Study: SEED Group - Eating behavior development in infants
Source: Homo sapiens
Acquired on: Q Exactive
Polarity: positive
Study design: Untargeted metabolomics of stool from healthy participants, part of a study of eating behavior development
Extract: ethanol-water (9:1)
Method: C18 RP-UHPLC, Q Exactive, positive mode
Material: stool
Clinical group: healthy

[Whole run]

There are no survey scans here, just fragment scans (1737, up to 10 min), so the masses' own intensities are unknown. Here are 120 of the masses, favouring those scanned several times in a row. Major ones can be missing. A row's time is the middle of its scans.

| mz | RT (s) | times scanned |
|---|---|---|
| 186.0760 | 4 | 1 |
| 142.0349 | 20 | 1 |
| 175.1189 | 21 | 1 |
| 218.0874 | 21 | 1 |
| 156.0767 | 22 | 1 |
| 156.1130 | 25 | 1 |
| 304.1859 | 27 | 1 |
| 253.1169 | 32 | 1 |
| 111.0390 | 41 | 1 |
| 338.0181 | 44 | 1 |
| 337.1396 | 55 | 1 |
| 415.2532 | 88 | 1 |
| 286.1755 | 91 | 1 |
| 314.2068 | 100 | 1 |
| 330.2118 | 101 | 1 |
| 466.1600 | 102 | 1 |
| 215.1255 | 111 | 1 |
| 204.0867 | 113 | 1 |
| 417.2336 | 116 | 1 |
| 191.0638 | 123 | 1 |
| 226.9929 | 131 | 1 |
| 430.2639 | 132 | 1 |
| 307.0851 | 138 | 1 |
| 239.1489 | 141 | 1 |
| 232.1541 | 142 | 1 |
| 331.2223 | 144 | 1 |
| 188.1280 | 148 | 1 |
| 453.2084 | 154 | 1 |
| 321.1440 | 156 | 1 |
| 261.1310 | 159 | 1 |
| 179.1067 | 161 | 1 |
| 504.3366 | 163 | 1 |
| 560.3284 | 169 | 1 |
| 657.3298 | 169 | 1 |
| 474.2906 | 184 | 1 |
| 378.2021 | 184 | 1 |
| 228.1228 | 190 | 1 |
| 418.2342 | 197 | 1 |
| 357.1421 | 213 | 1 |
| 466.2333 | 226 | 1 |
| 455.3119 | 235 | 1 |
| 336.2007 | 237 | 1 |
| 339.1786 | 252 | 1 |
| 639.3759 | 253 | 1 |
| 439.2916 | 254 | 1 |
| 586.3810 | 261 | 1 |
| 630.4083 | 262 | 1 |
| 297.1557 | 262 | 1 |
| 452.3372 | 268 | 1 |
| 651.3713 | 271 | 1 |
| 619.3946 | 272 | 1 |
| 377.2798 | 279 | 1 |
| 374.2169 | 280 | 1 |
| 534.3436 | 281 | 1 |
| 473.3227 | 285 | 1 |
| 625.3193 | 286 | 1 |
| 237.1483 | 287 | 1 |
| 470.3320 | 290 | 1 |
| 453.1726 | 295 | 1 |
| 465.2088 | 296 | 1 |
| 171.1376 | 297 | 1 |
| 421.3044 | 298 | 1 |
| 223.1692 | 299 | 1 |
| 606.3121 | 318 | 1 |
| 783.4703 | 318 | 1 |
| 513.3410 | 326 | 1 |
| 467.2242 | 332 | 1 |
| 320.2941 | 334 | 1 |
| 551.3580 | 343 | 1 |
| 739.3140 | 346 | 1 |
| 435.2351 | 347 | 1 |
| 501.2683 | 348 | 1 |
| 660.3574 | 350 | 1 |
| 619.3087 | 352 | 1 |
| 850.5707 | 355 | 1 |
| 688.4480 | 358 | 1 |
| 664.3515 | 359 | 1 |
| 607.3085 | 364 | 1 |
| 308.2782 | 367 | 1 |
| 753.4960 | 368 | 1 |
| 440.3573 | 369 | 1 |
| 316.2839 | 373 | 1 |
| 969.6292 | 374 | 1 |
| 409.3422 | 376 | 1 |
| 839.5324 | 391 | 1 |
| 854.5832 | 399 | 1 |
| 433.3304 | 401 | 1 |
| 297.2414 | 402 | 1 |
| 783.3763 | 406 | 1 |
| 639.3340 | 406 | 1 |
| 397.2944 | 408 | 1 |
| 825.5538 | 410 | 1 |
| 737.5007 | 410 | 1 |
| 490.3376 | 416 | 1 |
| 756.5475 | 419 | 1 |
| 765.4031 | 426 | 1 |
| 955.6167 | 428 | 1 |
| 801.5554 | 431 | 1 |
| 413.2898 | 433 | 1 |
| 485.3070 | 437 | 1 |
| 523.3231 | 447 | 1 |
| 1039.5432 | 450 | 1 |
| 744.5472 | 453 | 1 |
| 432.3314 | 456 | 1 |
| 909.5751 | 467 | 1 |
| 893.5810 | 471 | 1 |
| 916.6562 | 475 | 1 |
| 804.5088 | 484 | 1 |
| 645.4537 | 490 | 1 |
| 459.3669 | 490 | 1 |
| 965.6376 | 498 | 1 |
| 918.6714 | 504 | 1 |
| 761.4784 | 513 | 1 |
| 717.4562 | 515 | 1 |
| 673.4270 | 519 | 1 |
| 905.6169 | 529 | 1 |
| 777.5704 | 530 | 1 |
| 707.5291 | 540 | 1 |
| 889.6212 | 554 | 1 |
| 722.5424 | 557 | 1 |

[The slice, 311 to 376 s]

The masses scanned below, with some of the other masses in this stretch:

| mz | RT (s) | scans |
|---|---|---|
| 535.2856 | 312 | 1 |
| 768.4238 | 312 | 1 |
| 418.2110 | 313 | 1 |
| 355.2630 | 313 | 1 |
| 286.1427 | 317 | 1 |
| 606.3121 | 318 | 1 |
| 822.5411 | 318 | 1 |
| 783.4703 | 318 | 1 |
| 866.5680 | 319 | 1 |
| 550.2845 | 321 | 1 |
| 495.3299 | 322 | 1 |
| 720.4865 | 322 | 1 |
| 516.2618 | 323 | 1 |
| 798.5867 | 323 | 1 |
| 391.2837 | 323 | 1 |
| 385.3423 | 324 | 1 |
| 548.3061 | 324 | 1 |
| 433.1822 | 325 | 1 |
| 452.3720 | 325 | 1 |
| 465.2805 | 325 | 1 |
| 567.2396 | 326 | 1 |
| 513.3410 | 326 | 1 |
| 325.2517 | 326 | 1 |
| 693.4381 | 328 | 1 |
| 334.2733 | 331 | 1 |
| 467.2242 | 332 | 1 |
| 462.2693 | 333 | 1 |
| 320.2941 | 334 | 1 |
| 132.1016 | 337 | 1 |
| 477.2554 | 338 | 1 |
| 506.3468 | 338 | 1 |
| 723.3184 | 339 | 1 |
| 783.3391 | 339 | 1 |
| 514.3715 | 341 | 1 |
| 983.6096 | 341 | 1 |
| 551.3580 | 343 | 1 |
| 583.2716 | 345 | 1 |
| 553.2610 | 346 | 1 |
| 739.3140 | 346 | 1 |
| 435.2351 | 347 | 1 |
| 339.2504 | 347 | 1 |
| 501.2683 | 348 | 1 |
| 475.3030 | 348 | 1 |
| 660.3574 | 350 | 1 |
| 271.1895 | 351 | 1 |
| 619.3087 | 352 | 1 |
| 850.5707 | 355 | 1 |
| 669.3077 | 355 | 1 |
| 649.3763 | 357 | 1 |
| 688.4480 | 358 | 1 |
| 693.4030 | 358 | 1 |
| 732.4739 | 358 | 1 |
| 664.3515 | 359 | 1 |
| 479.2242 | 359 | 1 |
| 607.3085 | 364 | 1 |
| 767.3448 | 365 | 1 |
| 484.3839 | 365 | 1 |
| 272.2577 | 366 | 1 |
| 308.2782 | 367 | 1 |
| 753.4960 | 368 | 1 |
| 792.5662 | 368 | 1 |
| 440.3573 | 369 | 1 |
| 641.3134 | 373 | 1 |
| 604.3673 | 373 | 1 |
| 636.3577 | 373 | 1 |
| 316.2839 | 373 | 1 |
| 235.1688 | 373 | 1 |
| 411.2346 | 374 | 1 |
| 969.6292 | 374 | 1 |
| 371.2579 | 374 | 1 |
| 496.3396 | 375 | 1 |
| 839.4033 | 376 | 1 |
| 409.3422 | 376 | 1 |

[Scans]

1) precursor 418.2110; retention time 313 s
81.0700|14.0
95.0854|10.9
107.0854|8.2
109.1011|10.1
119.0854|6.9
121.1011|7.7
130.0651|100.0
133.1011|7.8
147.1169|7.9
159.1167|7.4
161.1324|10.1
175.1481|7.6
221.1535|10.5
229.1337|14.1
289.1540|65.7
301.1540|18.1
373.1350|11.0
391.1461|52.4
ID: Ion C25H28N3O3+, likely [M+H]+ of C25H27N3O3; structure open. (p = 0.95).
Fragment ions: 81.0700: C6H9+; 95.0854: C7H11+; 107.0854: C8H11+; 109.1011: C8H13+; 119.0854: C9H11+; 121.1011: C9H13+; 130.0651: C9H8N+; 147.1169: C11H15+; 159.1167: C12H15+; 161.1324: C12H17+; 175.1481: C13H19+; 221.1535: C14H21O2+ (C11H7N3O lost); 229.1337: C14H17N2O+ (C11H11NO2 lost); 289.1540: C16H21N2O3+ (C9H7N lost); 301.1540: C17H21N2O3+ (C8H7N lost)

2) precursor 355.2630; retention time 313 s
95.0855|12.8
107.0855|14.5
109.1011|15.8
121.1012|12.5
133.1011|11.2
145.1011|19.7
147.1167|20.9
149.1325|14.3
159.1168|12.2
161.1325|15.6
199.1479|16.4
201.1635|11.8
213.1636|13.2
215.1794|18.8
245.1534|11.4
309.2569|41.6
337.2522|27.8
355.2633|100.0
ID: [M+H-2H2O]+ of 12-Ketolithocholic acid (C24H38O4); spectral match. CC(CCC(=O)O)C1CCC2C3CCC4CC(O)CCC4(C)C3CC(=O)C12C.
Fragment ions: 95.0855: C7H11+; 107.0855: C8H11+; 109.1011: C8H13+; 121.1012: C9H13+; 145.1011: C11H13+; 147.1167: C11H15+; 149.1325: C11H17+; 159.1168: C12H15+ (C12H20O2 lost); 161.1325: C12H17+ (C12H18O2 lost); 199.1479: C15H19+ (C9H16O2 lost); 201.1635: C15H21+ (C9H14O2 lost); 213.1636: C16H21+ (C8H14O2 lost); 215.1794: C16H23+ (C8H12O2 lost); 245.1534: C16H21O2+ (C8H14 lost); 309.2569: C23H33+ (CH2O2 lost); 337.2522: C24H33O+ (H2O lost); 355.2633: C24H35O2+ precursor

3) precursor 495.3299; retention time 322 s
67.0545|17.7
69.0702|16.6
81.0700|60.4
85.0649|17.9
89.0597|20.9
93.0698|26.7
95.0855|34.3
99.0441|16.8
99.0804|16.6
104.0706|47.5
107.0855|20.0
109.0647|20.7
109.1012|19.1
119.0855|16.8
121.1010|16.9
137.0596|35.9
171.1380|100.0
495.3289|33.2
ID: Best ion formula, uncertain: C28H47O7+. A better scan would help confirm this. (p = 0.88).
Fragment ions: 67.0545: C5H7+; 69.0702: C5H9+; 81.0700: C6H9+; 85.0649: C5H9O+; 93.0698: C7H9+; 95.0855: C7H11+; 99.0441: C5H7O2+; 99.0804: C6H11O+; 107.0855: C8H11+; 109.0647: C7H9O+; 109.1012: C8H13+; 119.0855: C9H11+; 121.1010: C9H13+; 137.0596: C8H9O2+; 171.1380: C10H19O2+; 495.3289: C28H47O7+ precursor

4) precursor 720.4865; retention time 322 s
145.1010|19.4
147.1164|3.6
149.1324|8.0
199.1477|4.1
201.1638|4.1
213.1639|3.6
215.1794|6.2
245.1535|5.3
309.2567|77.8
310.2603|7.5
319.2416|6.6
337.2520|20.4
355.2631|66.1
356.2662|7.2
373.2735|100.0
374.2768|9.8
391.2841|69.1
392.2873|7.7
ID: By mass alone: 149.1324 C11H17+, 145.1010 C11H13+.

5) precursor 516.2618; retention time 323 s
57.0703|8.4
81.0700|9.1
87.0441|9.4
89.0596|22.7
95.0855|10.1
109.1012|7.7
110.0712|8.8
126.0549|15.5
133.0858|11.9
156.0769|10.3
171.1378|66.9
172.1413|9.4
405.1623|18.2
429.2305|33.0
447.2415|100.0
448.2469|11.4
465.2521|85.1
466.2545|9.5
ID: By mass alone: 171.1378 C10H19O2+, 156.0769 C6H10N3O2+, 126.0549 C6H8NO2+, 110.0712 C5H8N3+, 109.1012 C8H13+, 95.0855 C7H11+, 89.0596 C4H9O2+, 87.0441 C4H7O2+, 81.0700 C6H9+, 57.0703 C4H9+. Commonly read as 89.0596 (polyethylene glycol unit), though other structures fit.

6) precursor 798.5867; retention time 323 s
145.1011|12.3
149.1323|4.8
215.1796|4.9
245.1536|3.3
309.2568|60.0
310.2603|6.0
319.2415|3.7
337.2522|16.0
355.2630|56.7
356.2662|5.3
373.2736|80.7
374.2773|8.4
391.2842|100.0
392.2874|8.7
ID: [2M+NH4]+ of C24H38O4; probably 12-Ketolithocholic acid, CC(CCC(=O)O)C1CCC2C3CCC4CC(O)CCC4(C)C3CC(=O)C12C or a near isomer. Another ion of the same compound would help confirm this. (p = 0.78).
Fragment ions: 145.1011: C11H13+; 149.1323: C11H17+; 215.1796: C16H23+; 309.2568: C23H33+; 337.2522: C24H33O+; 355.2630: C24H35O2+; 373.2736: C24H37O3+; 391.2842: C24H39O4+

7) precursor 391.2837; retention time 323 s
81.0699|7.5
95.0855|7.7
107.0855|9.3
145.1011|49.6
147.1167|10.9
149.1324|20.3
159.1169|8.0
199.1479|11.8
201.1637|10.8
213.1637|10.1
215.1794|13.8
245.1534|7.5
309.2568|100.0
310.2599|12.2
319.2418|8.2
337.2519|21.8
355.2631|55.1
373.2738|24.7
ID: Elutes with scan 6, and the two masses fit one molecule, C24H38O4, as [2M+NH4]+ there and [M+H]+ here. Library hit: 12-Ketolithocholic acid; C24H38O4; [M+H]+; CC12C(=O)CC3C(CCC4CC(O)CCC43C)C1CCC2C(C)CCC(=O)O.
Fragment ions: 81.0699: C6H9+; 95.0855: C7H11+; 107.0855: C8H11+; 145.1011: C11H13+; 147.1167: C11H15+; 149.1324: C11H17+; 159.1169: C12H15+; 199.1479: C15H19+ (C9H20O4 lost); 201.1637: C15H21+ (C9H18O4 lost); 213.1637: C16H21+ (C8H18O4 lost); 215.1794: C16H23+ (C8H16O4 lost); 245.1534: C16H21O2+ (C8H18O2 lost); 309.2568: C23H33+; 319.2418: C24H31+; 337.2519: C24H33O+ (3 H2O lost); 355.2631: C24H35O2+ (2 H2O lost); 373.2738: C24H37O3+ (H2O lost)

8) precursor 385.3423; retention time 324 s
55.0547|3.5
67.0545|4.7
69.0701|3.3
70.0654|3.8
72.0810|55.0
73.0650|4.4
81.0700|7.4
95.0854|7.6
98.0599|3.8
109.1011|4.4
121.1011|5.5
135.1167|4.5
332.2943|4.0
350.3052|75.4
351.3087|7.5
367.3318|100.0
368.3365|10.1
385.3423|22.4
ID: Ion C22H45N2O3+, likely [M+H]+ of C22H44N2O3; structure open. (p = 0.98).
Fragment ions: 67.0545: C5H7+; 72.0810: C4H10N+; 73.0650: C4H9O+; 81.0700: C6H9+; 95.0854: C7H11+; 109.1011: C8H13+; 121.1011: C9H13+; 135.1167: C10H15+; 350.3052: C22H40NO2+ (H2O + NH3 lost); 367.3318: C22H43N2O2+ (H2O lost); 385.3423: C22H45N2O3+ precursor

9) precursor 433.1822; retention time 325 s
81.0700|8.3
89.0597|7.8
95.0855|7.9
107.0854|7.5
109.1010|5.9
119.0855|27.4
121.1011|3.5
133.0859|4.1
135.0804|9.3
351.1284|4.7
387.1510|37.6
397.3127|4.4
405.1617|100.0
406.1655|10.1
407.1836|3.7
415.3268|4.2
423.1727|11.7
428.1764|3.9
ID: Ranked ion formulas (unconfirmed): C18H29N2O10+ 0.12. By mass alone: 135.0804 C9H11O+, 119.0855 C9H11+, 109.1010 C8H13+, 107.0854 C8H11+, 95.0855 C7H11+, 89.0597 C4H9O2+, 81.0700 C6H9+.

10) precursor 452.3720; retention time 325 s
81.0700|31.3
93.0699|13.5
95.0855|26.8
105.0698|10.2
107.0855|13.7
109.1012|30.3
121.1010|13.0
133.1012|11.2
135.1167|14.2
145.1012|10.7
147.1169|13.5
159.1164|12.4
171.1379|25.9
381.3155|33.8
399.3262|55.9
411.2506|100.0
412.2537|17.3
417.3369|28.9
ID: Best ion formula, uncertain: C27H50NO4+. Another ion of the same compound would help confirm this. (p = 0.50).
Fragment ions: 81.0700: C6H9+; 93.0699: C7H9+; 95.0855: C7H11+; 105.0698: C8H9+; 107.0855: C8H11+; 109.1012: C8H13+; 121.1010: C9H13+; 135.1167: C10H15+; 145.1012: C11H13+; 147.1169: C11H15+; 159.1164: C12H15+; 171.1379: C10H19O2+; 381.3155: C27H41O+; 399.3262: C27H43O2+ (2 H2O + NH3 lost); 417.3369: C27H45O3+ (H2O + NH3 lost)

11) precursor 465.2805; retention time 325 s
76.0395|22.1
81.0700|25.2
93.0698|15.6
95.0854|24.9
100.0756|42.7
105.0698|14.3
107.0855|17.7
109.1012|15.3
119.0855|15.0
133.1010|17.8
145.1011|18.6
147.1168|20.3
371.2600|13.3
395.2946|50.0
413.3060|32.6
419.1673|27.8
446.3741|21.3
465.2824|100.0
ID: By mass alone: 147.1168 C11H15+, 145.1011 C11H13+, 119.0855 C9H11+, 109.1012 C8H13+, 107.0855 C8H11+, 105.0698 C8H9+, 100.0756 C5H10NO+, 95.0854 C7H11+, 93.0698 C7H9+, 81.0700 C6H9+, 76.0395 C2H6NO2+.

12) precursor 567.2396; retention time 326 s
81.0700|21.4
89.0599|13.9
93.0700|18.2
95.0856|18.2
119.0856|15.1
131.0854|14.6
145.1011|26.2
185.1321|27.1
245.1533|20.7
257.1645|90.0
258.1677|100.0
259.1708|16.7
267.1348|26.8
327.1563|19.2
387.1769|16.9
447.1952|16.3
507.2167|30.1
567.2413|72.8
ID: Best ion formula, uncertain: C26H40NaO12+. (p = 0.59).
Fragment ions: 81.0700: C6H9+; 89.0599: C4H9O2+; 93.0700: C7H9+; 95.0856: C7H11+; 119.0856: C9H11+; 131.0854: C10H11+; 145.1011: C11H13+; 185.1321: C14H17+; 245.1533: C16H21O2+; 267.1348: C16H20NaO2+; 327.1563: C18H24NaO4+; 387.1769: C20H28NaO6+ (C6H12O6 lost); 567.2413: C26H40NaO12+ precursor

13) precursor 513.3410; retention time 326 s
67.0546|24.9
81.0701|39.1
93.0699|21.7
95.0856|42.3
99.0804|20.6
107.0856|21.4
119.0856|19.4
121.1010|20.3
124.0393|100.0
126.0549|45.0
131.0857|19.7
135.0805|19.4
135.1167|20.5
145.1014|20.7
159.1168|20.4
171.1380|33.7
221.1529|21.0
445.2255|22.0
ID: Ion C28H49O8+, likely [M+H]+ of C28H48O8; structure open. A better scan would help confirm this. (p = 0.77).
Fragment ions: 67.0546: C5H7+; 81.0701: C6H9+; 93.0699: C7H9+; 95.0856: C7H11+; 99.0804: C6H11O+; 107.0856: C8H11+; 119.0856: C9H11+; 121.1010: C9H13+; 131.0857: C10H11+; 135.0805: C9H11O+; 135.1167: C10H15+; 145.1014: C11H13+; 159.1168: C12H15+; 171.1380: C10H19O2+; 221.1529: C14H21O2+

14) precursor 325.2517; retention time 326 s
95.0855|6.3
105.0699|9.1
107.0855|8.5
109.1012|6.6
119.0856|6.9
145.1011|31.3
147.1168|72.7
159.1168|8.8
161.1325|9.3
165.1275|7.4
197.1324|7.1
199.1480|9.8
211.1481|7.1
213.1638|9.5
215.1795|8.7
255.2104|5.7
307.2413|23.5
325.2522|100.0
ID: Composition C23H33O+; not identified further. (p = 0.99).
Fragment ions: 95.0855: C7H11+; 105.0699: C8H9+; 107.0855: C8H11+; 109.1012: C8H13+; 119.0856: C9H11+; 145.1011: C11H13+ (C12H20O lost); 147.1168: C11H15+ (C12H18O lost); 159.1168: C12H15+ (C11H18O lost); 161.1325: C12H17+ (C11H16O lost); 165.1275: C11H17O+ (C12H16 lost); 197.1324: C15H17+ (C8H16O lost); 199.1480: C15H19+ (C8H14O lost); 211.1481: C16H19+ (C7H14O lost); 213.1638: C16H21+ (C7H12O lost); 215.1795: C16H23+ (C7H10O lost); 255.2104: C19H27+ (C4H6O lost); 307.2413: C23H31+ (H2O lost); 325.2522: C23H33O+ precursor

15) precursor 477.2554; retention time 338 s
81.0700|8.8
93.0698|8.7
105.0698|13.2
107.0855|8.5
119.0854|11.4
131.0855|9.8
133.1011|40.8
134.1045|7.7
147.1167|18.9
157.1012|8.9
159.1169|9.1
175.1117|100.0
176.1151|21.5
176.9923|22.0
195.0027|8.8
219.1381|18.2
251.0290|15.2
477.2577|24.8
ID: Ranked ion formulas (unconfirmed): C20H37N4O9+ 0.21. By mass alone: 159.1169 C12H15+, 157.1012 C12H13+, 147.1167 C11H15+, 131.0855 C10H11+, 119.0854 C9H11+, 107.0855 C8H11+, 105.0698 C8H9+, 93.0698 C7H9+, 81.0700 C6H9+.

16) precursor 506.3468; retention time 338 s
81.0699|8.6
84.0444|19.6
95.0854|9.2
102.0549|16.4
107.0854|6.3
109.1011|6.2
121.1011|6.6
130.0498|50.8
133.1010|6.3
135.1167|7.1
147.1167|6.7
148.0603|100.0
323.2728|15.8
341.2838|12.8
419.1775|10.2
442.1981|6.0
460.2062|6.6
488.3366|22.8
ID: [M+H]+ of C29H47NO6; a weak lead is glutamylolithocholic acid, CC(CCC(=O)NC(CCC(=O)O)C(=O)O)C1CCC2C3CCC4CC(O)CCC4(C)C3CCC12C or something close to it. (p = 0.51).
Chance of each structure for C29H47NO6 [M+H]+: glutamylolithocholic acid, CC(CCC(=O)NC(CCC(=O)O)C(=O)O)C1CCC2C3CCC4CC(O)CCC4(C)C3CCC12C, p=0.32; other, p=0.68
Fragment ions: 81.0699: C6H9+; 84.0444: C4H6NO+; 95.0854: C7H11+; 102.0549: C4H8NO2+; 107.0854: C8H11+; 109.1011: C8H13+; 121.1011: C9H13+; 130.0498: C5H8NO3+; 135.1167: C10H15+; 147.1167: C11H15+; 148.0603: C5H10NO4+; 323.2728: C24H35+ (C5H13NO6 lost); 341.2838: C24H37O+ (C5H11NO5 lost); 488.3366: C29H46NO5+ (H2O lost)

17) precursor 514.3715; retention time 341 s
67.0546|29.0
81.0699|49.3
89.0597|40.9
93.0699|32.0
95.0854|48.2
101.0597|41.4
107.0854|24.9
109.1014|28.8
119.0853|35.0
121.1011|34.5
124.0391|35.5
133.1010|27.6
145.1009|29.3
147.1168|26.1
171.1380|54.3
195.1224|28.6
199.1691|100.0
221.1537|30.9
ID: Ranked ion formulas (unconfirmed): C28H52NO7+ 0.31. By mass alone: 171.1380 C10H19O2+, 147.1168 C11H15+, 145.1009 C11H13+, 124.0391 C6H6NO2+, 121.1011 C9H13+, 119.0853 C9H11+, 109.1014 C8H13+, 107.0854 C8H11+, 101.0597 C5H9O2+, 95.0854 C7H11+, 93.0699 C7H9+, 89.0597 C4H9O2+, 81.0699 C6H9+, 67.0546 C5H7+. Commonly read as 89.0597 (polyethylene glycol unit), though other structures fit.

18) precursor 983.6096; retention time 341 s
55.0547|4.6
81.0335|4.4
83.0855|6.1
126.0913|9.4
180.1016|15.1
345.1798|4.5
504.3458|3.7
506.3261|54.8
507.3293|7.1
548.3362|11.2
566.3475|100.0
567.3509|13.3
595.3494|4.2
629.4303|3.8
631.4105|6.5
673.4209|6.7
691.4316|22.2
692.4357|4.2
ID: By mass alone: 126.0913 C7H12NO+, 83.0855 C6H11+.

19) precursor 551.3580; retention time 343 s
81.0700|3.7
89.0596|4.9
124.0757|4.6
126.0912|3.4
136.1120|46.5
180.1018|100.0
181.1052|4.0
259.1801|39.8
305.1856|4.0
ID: Ranked ion formulas (unconfirmed): C32H47N4O4+ 0.08. By mass alone: 136.1120 C9H14N+.

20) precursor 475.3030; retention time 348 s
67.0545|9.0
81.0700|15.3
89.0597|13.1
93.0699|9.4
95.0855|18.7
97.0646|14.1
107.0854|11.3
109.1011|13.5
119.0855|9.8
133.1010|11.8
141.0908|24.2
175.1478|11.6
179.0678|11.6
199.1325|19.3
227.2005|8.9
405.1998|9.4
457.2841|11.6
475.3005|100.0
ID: Best ion formula, uncertain: C23H43N2O8+. Another ion of the same compound would help confirm this. (p = 0.56).
Fragment ions: 67.0545: C5H7+; 81.0700: C6H9+; 89.0597: C4H9O2+; 93.0699: C7H9+; 95.0855: C7H11+; 97.0646: C6H9O+; 107.0854: C8H11+; 109.1011: C8H13+; 119.0855: C9H11+; 141.0908: C8H13O2+; 175.1478: C13H19+; 199.1325: C11H19O3+; 227.2005: C14H27O2+; 475.3005: C23H43N2O8+ precursor

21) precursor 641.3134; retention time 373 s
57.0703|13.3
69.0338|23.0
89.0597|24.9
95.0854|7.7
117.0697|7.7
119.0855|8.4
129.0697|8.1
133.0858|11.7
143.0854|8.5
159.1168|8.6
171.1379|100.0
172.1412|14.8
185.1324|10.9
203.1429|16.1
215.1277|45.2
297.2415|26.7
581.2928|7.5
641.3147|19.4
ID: Ranked ion formulas (unconfirmed): C32H49O13+ 0.14; C30H50NaO13+ 0.12. By mass alone: 171.1379 C10H19O2+, 159.1168 C12H15+, 143.0854 C11H11+, 129.0697 C10H9+, 119.0855 C9H11+, 117.0697 C9H9+, 95.0854 C7H11+, 89.0597 C4H9O2+, 69.0338 C4H5O+, 57.0703 C4H9+. Commonly read as 89.0597 (polyethylene glycol unit), though other structures fit.

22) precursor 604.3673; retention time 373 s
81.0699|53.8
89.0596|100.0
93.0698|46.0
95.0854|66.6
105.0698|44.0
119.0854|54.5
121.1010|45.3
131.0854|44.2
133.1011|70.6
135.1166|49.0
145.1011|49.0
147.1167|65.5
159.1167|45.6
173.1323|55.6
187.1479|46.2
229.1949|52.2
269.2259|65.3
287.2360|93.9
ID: Ranked ion formulas (unconfirmed): C30H54NO11+ 0.35. By mass alone: 173.1323 C13H17+, 159.1167 C12H15+, 147.1167 C11H15+, 145.1011 C11H13+, 135.1166 C10H15+, 131.0854 C10H11+, 121.1010 C9H13+, 119.0854 C9H11+, 105.0698 C8H9+, 95.0854 C7H11+, 93.0698 C7H9+, 89.0596 C4H9O2+, 81.0699 C6H9+. Commonly read as 89.0596 (polyethylene glycol unit), though other structures fit.

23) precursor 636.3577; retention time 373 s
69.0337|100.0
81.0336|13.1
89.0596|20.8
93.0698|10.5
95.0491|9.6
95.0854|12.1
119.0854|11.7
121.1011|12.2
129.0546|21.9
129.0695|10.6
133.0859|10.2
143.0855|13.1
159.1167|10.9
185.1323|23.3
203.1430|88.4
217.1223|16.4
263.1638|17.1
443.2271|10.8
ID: Ranked ion formulas (unconfirmed): C30H54NO13+ 0.73. Under C30H54NO13+: assigned ions: 443.2271 C22H35O9+, 263.1638 C16H23O3+, 217.1223 C14H17O2+, 203.1430 C14H19O+, 185.1323 C14H17+, 159.1167 C12H15+, 143.0855 C11H11+, 129.0695 C10H9+, 129.0546 C6H9O3+, 121.1011 C9H13+, 119.0854 C9H11+, 95.0854 C7H11+, 95.0491 C6H7O+, 93.0698 C7H9+, 89.0596 C4H9O2+, 81.0336 C5H5O+, 69.0337 C4H5O+.

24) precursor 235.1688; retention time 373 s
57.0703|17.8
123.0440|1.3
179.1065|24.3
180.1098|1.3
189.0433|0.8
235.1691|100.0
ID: Likely 3,5-Ditert-butyl-4-hydroxybenzaldehyde, CC(C)(C)c1cc(C=O)cc(C(C)(C)C)c1O (C15H22O2, [M+H]+). (p = 0.88).
Chance of each structure for C15H22O2 [M+H]+: 3,5-Ditert-butyl-4-hydroxybenzaldehyde, CC(C)(C)c1cc(C=O)cc(C(C)(C)C)c1O, p=0.88; 3,5-Di-tert-butylsalicylaldehyde, CC(C)(C)c1cc(C=O)c(O)c(C(C)(C)C)c1, p=0.06; other, p=0.06
Fragment ions: 57.0703: C4H9+ (*C(C)(C)C); 123.0440: C7H7O2+ (C8H16 lost); 179.1065: C11H15O2+ (*c1cc(C=O)cc(C(C)(C)C)c1O); 235.1691: C15H23O2+ precursor

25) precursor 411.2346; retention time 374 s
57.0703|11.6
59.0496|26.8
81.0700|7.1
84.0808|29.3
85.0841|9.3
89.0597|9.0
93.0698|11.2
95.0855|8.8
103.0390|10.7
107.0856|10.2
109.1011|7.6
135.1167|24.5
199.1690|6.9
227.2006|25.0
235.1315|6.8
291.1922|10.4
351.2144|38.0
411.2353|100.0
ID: Neutral losses: C2H4O2 to 351.2144. By mass alone: 135.1167 C10H15+, 109.1011 C8H13+, 107.0856 C8H11+, 103.0390 C4H7O3+, 95.0855 C7H11+, 93.0698 C7H9+, 89.0597 C4H9O2+, 84.0808 C5H10N+, 81.0700 C6H9+, 59.0496 C3H7O+, 57.0703 C4H9+. Commonly read as 89.0597 (polyethylene glycol unit), 84.0808 (lysine or pipecolate immonium), though other structures fit.

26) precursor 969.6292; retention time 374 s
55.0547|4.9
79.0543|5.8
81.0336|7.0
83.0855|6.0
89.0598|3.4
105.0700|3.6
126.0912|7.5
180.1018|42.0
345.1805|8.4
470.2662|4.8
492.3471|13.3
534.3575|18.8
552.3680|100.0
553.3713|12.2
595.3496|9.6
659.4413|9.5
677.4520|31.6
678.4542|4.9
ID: By mass alone: 126.0912 C7H12NO+, 83.0855 C6H11+, 81.0336 C5H5O+, 79.0543 C6H7+.

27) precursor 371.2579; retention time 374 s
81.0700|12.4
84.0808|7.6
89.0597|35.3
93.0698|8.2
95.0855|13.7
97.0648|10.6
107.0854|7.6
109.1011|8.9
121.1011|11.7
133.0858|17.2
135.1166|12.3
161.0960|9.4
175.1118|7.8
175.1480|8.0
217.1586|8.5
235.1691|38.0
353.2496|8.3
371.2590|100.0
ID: By mass alone: 135.1166 C10H15+, 121.1011 C9H13+, 109.1011 C8H13+, 107.0854 C8H11+, 97.0648 C6H9O+, 95.0855 C7H11+, 93.0698 C7H9+, 89.0597 C4H9O2+, 84.0808 C5H10N+, 81.0700 C6H9+. Commonly read as 89.0597 (polyethylene glycol unit), 84.0808 (lysine or pipecolate immonium), though other structures fit.

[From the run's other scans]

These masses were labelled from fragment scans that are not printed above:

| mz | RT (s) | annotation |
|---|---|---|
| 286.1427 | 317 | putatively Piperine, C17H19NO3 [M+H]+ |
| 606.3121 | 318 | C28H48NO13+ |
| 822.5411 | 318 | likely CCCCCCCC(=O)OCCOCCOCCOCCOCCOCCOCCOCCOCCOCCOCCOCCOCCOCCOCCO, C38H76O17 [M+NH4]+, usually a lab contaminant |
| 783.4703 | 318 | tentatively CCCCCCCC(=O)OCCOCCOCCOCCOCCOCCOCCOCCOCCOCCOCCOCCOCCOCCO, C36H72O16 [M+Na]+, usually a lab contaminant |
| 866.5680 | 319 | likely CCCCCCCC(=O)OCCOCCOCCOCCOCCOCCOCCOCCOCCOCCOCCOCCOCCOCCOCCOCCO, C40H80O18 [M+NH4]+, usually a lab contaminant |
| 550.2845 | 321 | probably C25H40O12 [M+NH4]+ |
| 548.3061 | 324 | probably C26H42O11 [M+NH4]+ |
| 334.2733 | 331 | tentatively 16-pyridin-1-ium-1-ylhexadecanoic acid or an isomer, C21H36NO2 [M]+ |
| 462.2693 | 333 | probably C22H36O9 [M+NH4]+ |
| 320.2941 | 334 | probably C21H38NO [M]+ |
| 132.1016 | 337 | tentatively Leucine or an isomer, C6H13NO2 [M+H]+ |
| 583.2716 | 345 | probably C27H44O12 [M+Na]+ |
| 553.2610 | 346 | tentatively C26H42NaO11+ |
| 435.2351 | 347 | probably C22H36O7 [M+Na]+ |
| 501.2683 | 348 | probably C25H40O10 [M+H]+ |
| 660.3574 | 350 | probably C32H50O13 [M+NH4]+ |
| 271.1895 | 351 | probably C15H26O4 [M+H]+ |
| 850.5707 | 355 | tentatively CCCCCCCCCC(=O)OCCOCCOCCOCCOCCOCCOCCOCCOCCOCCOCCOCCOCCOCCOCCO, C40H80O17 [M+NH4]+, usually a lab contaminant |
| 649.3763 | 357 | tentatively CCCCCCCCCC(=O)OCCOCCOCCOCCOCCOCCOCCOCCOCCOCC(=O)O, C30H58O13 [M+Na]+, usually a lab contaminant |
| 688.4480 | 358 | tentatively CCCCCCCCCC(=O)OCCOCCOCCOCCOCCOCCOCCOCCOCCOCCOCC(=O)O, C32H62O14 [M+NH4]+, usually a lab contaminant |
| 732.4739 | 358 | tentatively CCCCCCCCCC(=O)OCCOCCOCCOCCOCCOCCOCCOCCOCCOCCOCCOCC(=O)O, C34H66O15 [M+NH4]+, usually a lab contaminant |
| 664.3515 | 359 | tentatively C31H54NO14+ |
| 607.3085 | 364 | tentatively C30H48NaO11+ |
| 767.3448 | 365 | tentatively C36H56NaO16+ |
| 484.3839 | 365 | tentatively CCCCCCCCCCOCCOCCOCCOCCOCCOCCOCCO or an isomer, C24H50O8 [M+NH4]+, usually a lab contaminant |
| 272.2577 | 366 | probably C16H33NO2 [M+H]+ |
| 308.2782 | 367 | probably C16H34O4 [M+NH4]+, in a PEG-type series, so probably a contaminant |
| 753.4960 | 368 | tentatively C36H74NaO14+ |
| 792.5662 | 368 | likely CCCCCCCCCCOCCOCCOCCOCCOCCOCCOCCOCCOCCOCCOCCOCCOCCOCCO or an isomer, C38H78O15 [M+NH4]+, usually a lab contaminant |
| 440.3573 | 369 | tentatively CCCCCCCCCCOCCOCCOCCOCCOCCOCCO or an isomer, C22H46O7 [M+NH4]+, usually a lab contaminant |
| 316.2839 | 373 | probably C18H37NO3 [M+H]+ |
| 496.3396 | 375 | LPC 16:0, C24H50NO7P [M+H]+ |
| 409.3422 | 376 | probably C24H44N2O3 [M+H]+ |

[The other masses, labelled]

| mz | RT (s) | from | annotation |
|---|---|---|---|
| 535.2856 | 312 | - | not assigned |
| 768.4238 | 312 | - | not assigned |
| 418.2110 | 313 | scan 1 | probably C25H27N3O3 [M+H]+ |
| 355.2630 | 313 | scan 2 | putatively 12-Ketolithocholic acid, C24H38O4 [M+H-2H2O]+ |
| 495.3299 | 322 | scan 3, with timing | probably [M+H-H2O]+ of the molecule that gives 513.3410 (C28H48O8) |
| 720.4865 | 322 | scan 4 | not assigned |
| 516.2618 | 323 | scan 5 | not assigned |
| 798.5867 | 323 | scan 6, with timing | probably [2M+NH4]+ of the molecule that gives 391.2837 (putatively 12-Ketolithocholic acid) |
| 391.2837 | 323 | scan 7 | putatively 12-Ketolithocholic acid, C24H38O4 [M+H]+ |
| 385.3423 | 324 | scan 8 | probably C22H44N2O3 [M+H]+ |
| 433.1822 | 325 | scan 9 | not assigned |
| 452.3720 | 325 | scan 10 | tentatively C27H50NO4+ |
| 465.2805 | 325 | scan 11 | not assigned |
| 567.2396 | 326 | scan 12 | tentatively C26H40NaO12+ |
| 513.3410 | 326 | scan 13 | probably C28H48O8 [M+H]+ |
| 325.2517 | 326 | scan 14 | C23H33O+ |
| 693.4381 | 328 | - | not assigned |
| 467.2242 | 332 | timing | probably [M+Na]+ of the molecule that gives 462.2693 (C22H36O9) |
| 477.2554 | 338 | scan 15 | not assigned |
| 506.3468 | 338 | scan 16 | tentatively glutamylolithocholic acid or an isomer, C29H47NO6 [M+H]+ |
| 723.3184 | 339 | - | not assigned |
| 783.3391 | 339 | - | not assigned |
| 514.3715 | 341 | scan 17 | not assigned |
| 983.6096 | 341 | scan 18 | not assigned |
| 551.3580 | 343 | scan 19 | not assigned |
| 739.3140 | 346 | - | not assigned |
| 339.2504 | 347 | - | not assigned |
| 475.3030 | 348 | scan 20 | tentatively C23H43N2O8+ |
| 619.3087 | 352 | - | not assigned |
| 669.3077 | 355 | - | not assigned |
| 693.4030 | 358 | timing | probably [M+Na]+ of the molecule that gives 688.4480 (C32H62O14), usually a lab contaminant |
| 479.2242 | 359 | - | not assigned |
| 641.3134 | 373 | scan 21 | not assigned |
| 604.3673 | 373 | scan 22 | not assigned |
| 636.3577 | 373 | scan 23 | not assigned |
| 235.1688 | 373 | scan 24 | likely 3,5-Ditert-butyl-4-hydroxybenzaldehyde, C15H22O2 [M+H]+, usually a lab contaminant |
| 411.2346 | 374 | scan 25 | not assigned |
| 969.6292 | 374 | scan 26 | not assigned |
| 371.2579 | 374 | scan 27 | not assigned |
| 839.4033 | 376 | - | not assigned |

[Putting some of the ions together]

- At 323 s, 2 masses probably come from one molecule, putatively 12-Ketolithocholic acid (C24H38O4): 391.2837 [M+H]+ and 798.5867 [2M+NH4]+.
- At 326 s, 2 masses probably come from one molecule, C28H48O8: 513.3410 [M+H]+ and 495.3299 [M+H-H2O]+.
- At 333 s, 2 masses probably come from one molecule, C22H36O9: 462.2693 [M+NH4]+ and 467.2242 [M+Na]+.
- At 358 s, 2 masses probably come from one molecule, tentatively CCCCCCCCCC(=O)OCCOCCOCCOCCOCCOCCOCCOCCOCCOCCOCC(=O)O (C32H62O14), usually a lab contaminant: 688.4480 [M+NH4]+ and 693.4030 [M+Na]+.